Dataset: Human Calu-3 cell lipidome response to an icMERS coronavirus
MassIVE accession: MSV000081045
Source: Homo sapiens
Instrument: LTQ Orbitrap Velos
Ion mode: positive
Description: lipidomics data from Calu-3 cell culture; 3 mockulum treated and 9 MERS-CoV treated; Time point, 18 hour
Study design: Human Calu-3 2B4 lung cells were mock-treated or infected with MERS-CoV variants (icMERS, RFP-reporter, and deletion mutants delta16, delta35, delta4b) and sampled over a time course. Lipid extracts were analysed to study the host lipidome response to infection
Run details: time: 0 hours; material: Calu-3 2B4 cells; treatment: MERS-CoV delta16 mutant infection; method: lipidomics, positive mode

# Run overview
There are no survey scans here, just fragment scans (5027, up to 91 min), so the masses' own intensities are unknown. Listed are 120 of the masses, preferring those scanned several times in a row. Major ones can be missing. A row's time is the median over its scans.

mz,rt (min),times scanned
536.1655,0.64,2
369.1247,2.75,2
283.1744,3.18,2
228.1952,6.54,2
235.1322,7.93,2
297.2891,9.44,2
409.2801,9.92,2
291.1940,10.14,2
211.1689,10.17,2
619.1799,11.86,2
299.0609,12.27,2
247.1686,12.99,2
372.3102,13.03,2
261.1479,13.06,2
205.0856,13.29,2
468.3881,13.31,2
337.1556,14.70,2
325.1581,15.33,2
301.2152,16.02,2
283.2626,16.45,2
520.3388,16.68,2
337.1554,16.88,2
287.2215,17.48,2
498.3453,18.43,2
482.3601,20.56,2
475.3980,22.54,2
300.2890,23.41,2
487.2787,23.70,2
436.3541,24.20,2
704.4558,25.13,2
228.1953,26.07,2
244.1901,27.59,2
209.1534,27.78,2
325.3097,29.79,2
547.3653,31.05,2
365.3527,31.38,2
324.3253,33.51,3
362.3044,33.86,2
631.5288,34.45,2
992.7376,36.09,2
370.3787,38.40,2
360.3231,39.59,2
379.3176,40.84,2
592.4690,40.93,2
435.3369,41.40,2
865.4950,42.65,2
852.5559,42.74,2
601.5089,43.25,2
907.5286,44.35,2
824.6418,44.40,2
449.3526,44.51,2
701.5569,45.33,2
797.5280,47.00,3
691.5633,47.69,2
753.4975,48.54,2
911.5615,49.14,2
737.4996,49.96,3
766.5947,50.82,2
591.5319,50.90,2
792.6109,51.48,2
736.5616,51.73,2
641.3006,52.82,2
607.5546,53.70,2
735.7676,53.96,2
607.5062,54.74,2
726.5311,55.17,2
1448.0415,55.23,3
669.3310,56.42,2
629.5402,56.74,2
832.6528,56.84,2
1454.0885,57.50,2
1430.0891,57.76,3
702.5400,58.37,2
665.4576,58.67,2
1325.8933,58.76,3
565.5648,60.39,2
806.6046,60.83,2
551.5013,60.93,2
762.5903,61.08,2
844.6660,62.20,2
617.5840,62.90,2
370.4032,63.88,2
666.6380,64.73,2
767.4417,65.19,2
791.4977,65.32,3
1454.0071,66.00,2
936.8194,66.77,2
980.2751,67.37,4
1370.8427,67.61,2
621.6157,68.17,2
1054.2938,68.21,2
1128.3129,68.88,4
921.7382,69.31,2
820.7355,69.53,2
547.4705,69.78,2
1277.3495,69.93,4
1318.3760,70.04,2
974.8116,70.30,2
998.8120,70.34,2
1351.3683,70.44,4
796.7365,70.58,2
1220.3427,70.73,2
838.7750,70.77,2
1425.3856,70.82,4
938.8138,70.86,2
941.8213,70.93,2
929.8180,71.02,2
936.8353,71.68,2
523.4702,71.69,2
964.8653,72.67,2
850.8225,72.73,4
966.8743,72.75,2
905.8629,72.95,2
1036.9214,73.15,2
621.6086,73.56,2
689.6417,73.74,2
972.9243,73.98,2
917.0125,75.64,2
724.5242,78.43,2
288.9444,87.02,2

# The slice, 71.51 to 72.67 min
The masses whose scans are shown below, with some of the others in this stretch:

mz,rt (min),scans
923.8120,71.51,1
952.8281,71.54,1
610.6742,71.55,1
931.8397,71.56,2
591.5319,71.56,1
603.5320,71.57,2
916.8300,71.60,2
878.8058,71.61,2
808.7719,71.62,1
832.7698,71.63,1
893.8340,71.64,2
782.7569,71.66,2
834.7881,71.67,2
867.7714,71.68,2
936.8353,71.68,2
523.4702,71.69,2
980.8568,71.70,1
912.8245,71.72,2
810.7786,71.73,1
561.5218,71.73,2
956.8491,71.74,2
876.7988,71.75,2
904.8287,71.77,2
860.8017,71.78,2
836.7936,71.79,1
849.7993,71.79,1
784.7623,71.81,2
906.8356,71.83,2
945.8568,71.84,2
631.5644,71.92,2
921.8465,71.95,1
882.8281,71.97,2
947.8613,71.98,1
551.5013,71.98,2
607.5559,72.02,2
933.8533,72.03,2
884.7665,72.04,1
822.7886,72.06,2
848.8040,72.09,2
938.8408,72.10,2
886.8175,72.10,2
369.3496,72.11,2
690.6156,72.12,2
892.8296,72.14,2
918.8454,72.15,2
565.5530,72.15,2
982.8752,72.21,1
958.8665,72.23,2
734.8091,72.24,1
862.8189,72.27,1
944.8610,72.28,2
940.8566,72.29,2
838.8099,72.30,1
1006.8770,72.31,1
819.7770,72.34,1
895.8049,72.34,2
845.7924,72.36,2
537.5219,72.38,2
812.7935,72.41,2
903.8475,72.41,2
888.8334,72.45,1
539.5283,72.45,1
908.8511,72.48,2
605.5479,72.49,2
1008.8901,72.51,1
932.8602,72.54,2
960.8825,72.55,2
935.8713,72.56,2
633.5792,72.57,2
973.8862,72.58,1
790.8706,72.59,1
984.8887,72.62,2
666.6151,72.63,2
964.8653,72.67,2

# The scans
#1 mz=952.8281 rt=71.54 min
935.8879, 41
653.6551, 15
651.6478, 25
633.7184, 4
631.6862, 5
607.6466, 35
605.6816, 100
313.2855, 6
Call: Tentative composition C61H110NO6+.

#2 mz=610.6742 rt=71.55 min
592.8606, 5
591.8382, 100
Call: Likely inorganic or metal-containing ion. Confidence 0.80.

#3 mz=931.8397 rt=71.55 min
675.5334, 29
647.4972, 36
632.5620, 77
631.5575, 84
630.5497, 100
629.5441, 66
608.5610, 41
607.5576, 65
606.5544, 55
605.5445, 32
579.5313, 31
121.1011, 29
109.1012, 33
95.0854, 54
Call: By mass alone: 121.1011 C9H13+, 109.1012 C8H13+, 95.0854 C7H11+. No formula scored well. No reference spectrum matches.

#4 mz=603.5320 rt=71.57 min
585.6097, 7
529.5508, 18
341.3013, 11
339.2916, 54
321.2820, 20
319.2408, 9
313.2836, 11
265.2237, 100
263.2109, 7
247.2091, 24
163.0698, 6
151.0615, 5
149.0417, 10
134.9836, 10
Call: Tentative composition C39H71O4+. Much of the strong signal is not assigned to this ion.

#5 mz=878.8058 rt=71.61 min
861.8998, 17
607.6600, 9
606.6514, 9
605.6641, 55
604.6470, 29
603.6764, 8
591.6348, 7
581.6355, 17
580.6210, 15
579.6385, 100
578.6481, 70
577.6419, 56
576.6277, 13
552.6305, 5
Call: Tentative composition C55H106NO6+. The selected precursor is its M+2 isotope peak.

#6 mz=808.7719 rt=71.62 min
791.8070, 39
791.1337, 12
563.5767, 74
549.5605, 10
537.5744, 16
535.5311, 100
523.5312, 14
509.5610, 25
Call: Tentative composition C51H102NO5+. Confidence 0.76.
Annotated peaks: 549.5605: C37H73O2+ | 563.5767: C38H75O2+

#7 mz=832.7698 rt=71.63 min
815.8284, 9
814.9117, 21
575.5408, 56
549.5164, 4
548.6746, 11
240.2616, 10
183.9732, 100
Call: Tentative composition C53H102NO5+. A better scan would help confirm this. Much of the strong signal is not assigned to this ion.

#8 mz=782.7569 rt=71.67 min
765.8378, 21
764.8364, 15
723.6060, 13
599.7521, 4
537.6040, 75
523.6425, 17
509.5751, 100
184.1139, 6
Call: Tentative composition C49H100NO5+. A better scan would help confirm this.

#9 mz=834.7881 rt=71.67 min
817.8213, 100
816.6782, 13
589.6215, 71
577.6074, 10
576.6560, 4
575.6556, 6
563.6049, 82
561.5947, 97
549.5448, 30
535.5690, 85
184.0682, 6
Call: Tentative composition C53H104NO5+. A better scan would help confirm this.

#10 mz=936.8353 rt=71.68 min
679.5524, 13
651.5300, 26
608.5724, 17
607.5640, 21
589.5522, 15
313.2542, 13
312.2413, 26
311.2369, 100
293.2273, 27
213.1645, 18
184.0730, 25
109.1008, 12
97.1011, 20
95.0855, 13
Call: Tentative composition C61H110NO5+.
Annotated peaks: 95.0855: C7H11+ | 97.1011: C7H13+ | 109.1008: C8H13+ | 213.1645: C16H21+ | 293.2273: C22H29+ | 311.2369: C22H31O+ | 313.2542: C22H33O+ | 607.5640: C39H75O4+ | 679.5524: C44H73NO4+•

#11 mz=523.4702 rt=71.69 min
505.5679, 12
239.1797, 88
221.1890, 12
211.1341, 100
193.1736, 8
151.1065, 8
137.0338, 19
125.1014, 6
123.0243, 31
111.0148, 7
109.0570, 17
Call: Ion formula C33H63O4+; adduct and structure open. A better scan would help confirm this.

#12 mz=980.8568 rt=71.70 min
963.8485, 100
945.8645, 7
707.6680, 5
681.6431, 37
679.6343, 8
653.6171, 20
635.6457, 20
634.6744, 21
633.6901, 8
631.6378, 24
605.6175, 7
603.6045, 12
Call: Ion formula C63H114NO6+; adduct and structure open. A better scan would help confirm this.

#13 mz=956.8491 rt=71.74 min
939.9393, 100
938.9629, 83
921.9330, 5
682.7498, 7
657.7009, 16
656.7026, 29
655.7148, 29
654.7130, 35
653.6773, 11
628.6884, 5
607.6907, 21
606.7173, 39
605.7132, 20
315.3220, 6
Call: Tentative composition C61H112NO6+. The selected precursor is its M+2 isotope peak.

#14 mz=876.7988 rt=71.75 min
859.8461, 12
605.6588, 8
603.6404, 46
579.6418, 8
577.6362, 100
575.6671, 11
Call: Ion formula C55H106NO6+; adduct and structure open. A better scan would help confirm this.

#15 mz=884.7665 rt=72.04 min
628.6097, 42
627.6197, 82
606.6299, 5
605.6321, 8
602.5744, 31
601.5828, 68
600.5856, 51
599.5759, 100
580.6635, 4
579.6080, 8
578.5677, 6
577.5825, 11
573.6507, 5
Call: Tentative composition C56H102NO6+. A better scan would help confirm this.

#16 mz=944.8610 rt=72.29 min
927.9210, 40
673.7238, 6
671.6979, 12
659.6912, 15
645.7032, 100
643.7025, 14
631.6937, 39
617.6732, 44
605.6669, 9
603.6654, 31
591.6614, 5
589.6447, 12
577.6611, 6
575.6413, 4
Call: Tentative composition C60H114NO6+.

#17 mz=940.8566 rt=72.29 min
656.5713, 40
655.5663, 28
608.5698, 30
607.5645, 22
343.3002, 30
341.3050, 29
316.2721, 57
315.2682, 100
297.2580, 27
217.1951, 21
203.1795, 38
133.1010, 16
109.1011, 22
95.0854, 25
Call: By mass alone: 133.1010 C10H13+, 109.1011 C8H13+, 95.0854 C7H11+. No formula scored well. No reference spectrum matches.

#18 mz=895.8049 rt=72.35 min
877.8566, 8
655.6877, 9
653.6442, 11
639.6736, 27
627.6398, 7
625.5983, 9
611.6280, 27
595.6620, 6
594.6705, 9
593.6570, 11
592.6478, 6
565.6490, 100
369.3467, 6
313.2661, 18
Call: Ion formula C59H107O5+; adduct and structure open. A better scan would help confirm this.

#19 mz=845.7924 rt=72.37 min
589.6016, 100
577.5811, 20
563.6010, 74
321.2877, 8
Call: Tentative composition C55H105O5+. A better scan would help confirm this.

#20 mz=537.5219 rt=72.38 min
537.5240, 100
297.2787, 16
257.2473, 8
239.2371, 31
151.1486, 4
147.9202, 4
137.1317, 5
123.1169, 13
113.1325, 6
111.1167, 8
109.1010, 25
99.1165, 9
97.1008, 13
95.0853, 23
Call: Tentative formulas, best first: C35H69O3+ 0.79. Top candidate: [M+H]+ of C35H68O3. Assuming C35H69O3+: fragment formulas: 297.2787 C19H37O2+, 257.2473 C16H33O2+, 239.2371 C16H31O+, 151.1486 C11H19+, 137.1317 C10H17+, 123.1169 C9H15+, 113.1325 C8H17+, 111.1167 C8H15+, 109.1010 C8H13+, 99.1165 C7H15+, 97.1008 C7H13+, 95.0853 C7H11+. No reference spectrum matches.

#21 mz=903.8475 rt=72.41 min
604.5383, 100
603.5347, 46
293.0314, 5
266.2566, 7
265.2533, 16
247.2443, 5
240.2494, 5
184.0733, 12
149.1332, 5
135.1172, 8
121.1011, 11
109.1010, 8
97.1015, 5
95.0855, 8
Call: Tentative composition C57H111N2O5+. This ion alone may not settle the call.

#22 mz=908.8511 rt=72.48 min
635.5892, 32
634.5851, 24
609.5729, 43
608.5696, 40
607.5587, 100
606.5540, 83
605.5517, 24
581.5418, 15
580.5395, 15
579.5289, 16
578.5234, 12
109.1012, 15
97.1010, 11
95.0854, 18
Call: Tentative composition C57H112NO6+. The selected precursor is its M+2 isotope peak.

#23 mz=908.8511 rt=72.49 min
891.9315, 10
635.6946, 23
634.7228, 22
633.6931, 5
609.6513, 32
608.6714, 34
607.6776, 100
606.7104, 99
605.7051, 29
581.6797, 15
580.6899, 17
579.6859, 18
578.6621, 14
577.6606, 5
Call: Tentative composition C57H112NO6+. The selected precursor is its M+2 isotope peak.

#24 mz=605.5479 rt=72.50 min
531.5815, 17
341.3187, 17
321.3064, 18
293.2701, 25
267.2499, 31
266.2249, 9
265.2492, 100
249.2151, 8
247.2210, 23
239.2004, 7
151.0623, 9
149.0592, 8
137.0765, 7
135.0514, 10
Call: Tentative composition C39H73O4+. Much of the strong signal is not assigned to this ion.

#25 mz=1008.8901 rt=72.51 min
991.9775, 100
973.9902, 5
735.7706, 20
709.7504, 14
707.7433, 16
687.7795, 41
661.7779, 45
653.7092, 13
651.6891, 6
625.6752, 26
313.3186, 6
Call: Tentative composition C65H118NO6+. A better scan would help confirm this.

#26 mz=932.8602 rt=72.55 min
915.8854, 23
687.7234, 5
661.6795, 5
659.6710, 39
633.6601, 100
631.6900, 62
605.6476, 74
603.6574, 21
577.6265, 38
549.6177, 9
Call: Ion formula C59H114NO6+; adduct and structure open.

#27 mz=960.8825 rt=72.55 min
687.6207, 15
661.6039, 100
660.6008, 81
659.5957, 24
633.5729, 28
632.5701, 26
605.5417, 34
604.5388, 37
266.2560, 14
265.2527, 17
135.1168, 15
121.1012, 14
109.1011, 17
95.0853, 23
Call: Ion formula C61H116NO6+; adduct and structure open. The selected precursor is its M+2 isotope peak.

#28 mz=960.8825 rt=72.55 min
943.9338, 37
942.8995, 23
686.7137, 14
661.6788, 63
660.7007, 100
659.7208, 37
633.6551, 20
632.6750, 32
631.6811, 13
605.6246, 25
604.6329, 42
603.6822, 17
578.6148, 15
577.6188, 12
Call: Tentative composition C61H116NO6+. The selected precursor is its M+2 isotope peak.

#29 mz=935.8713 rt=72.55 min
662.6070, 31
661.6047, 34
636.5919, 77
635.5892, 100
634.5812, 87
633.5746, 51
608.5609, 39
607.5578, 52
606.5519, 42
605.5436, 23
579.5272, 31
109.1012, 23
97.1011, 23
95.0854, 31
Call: By mass alone: 109.1012 C8H13+, 97.1011 C7H13+, 95.0854 C7H11+. No formula scored well. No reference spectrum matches.

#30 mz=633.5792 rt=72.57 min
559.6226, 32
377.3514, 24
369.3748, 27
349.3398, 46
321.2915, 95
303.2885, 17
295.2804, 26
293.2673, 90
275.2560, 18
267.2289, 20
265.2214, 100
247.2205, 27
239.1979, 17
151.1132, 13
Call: Tentative composition C41H77O4+. A better scan would help confirm this. Much of the strong signal is not assigned to this ion.

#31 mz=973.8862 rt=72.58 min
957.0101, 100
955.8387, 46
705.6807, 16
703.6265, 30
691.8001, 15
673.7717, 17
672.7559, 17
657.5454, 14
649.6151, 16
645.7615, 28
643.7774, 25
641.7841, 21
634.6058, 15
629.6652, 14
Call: Tentative composition C61H117N2O6+. This ion alone may not settle the call.

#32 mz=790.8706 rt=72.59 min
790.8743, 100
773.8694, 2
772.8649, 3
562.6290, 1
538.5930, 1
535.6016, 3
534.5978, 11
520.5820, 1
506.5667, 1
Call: Tentatively N,N-dioctadecyloctadecan-1-amine oxide, CCCCCCCCCCCCCCCCCC[N+]([O-])(CCCCCCCCCCCCCCCCCC)CCCCCCCCCCCCCCCCCC or a related isomer (C54H111NO, [M+H]+). Confidence 0.60.
Annotated peaks: 506.5667: C35H72N+ | 520.5820: C36H74N+ | 534.5978: C37H76N+ | 538.5930: C36H76NO+ | 562.6290: C39H80N+ | 772.8649: C54H110N+ loss of H2O | 790.8743: C54H112NO+ precursor

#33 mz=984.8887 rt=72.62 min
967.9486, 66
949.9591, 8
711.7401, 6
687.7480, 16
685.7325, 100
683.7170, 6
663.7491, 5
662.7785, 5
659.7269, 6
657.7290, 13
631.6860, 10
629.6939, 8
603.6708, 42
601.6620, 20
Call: Ion formula C63H118NO6+; adduct and structure open. A better scan would help confirm this.

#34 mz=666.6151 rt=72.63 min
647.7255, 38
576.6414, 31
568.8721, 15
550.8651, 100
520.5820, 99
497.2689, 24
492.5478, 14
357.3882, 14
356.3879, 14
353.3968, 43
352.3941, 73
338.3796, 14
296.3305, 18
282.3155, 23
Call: Ion formula C45H80NO2+; adduct and structure open. A better scan would help confirm this.

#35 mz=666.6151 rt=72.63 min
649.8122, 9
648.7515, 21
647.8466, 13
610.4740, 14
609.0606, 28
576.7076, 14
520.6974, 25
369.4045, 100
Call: Tentative composition C45H80NO2+. A better scan would help confirm this.

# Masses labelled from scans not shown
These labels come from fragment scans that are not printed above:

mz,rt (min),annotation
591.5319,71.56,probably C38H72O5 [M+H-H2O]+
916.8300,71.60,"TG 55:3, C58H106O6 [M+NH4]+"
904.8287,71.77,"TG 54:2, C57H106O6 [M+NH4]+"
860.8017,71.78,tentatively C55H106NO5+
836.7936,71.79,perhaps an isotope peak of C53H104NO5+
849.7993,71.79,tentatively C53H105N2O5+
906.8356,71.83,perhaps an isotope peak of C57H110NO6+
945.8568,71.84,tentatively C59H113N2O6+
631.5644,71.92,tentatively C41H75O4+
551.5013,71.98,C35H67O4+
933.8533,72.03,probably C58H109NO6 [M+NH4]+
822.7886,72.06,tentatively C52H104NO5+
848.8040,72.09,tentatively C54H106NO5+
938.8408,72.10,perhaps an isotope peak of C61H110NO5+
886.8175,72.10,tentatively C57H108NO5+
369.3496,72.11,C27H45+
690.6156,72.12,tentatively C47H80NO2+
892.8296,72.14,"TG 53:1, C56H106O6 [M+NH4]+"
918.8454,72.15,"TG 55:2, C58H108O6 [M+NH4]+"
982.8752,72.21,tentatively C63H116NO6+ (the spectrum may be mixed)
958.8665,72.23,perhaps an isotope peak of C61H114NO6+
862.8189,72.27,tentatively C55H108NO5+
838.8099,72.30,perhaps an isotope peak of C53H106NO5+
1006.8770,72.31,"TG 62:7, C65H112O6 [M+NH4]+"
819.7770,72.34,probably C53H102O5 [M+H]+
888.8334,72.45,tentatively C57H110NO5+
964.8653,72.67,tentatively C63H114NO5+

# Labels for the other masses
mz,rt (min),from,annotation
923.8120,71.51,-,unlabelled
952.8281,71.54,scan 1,tentatively C61H110NO6+
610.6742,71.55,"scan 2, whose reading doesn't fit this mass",unlabelled
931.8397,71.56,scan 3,unlabelled
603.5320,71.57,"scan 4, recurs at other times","tentatively C39H71O4+ (the spectrum may be mixed) (perhaps background, or a peak's tail)"
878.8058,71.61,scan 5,perhaps an isotope peak of C55H106NO6+
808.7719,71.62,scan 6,tentatively C51H102NO5+
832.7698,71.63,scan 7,tentatively C53H102NO5+ (the spectrum may be mixed)
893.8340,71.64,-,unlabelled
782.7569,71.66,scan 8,tentatively C49H100NO5+
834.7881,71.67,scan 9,tentatively C53H104NO5+
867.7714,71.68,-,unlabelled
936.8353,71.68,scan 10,tentatively C61H110NO5+
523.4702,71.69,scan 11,probably C33H63O4+
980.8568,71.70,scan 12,probably C63H114NO6+
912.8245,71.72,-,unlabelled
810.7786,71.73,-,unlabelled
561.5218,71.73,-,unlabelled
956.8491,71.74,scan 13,perhaps an isotope peak of C61H112NO6+
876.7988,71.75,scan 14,probably C55H106NO6+
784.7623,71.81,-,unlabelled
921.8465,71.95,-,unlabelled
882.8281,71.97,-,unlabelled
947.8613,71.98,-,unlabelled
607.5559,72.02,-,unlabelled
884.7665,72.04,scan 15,tentatively C56H102NO6+
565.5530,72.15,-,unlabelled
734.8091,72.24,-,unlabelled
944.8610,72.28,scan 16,tentatively C60H114NO6+
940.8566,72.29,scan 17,unlabelled
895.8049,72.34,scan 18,probably C59H107O5+
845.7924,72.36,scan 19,tentatively C55H105O5+
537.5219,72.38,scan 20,unlabelled
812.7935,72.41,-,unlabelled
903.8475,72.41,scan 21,tentatively C57H111N2O5+
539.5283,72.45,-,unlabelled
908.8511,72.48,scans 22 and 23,perhaps an isotope peak of C57H112NO6+
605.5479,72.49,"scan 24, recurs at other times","tentatively C39H73O4+ (the spectrum may be mixed) (perhaps background, or a peak's tail)"
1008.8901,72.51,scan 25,tentatively C65H118NO6+
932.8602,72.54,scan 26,probably C59H114NO6+
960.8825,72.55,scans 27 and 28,perhaps an isotope peak of C61H116NO6+
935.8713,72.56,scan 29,unlabelled
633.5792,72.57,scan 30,tentatively C41H77O4+ (the spectrum may be mixed)
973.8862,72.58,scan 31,tentatively C61H117N2O6+
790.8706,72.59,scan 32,"tentatively N,N-dioctadecyloctadecan-1-amine oxide or an isomer, C54H111NO [M+H]+, usually a lab contaminant"
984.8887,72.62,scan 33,probably C63H118NO6+
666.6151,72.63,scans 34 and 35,probably C45H80NO2+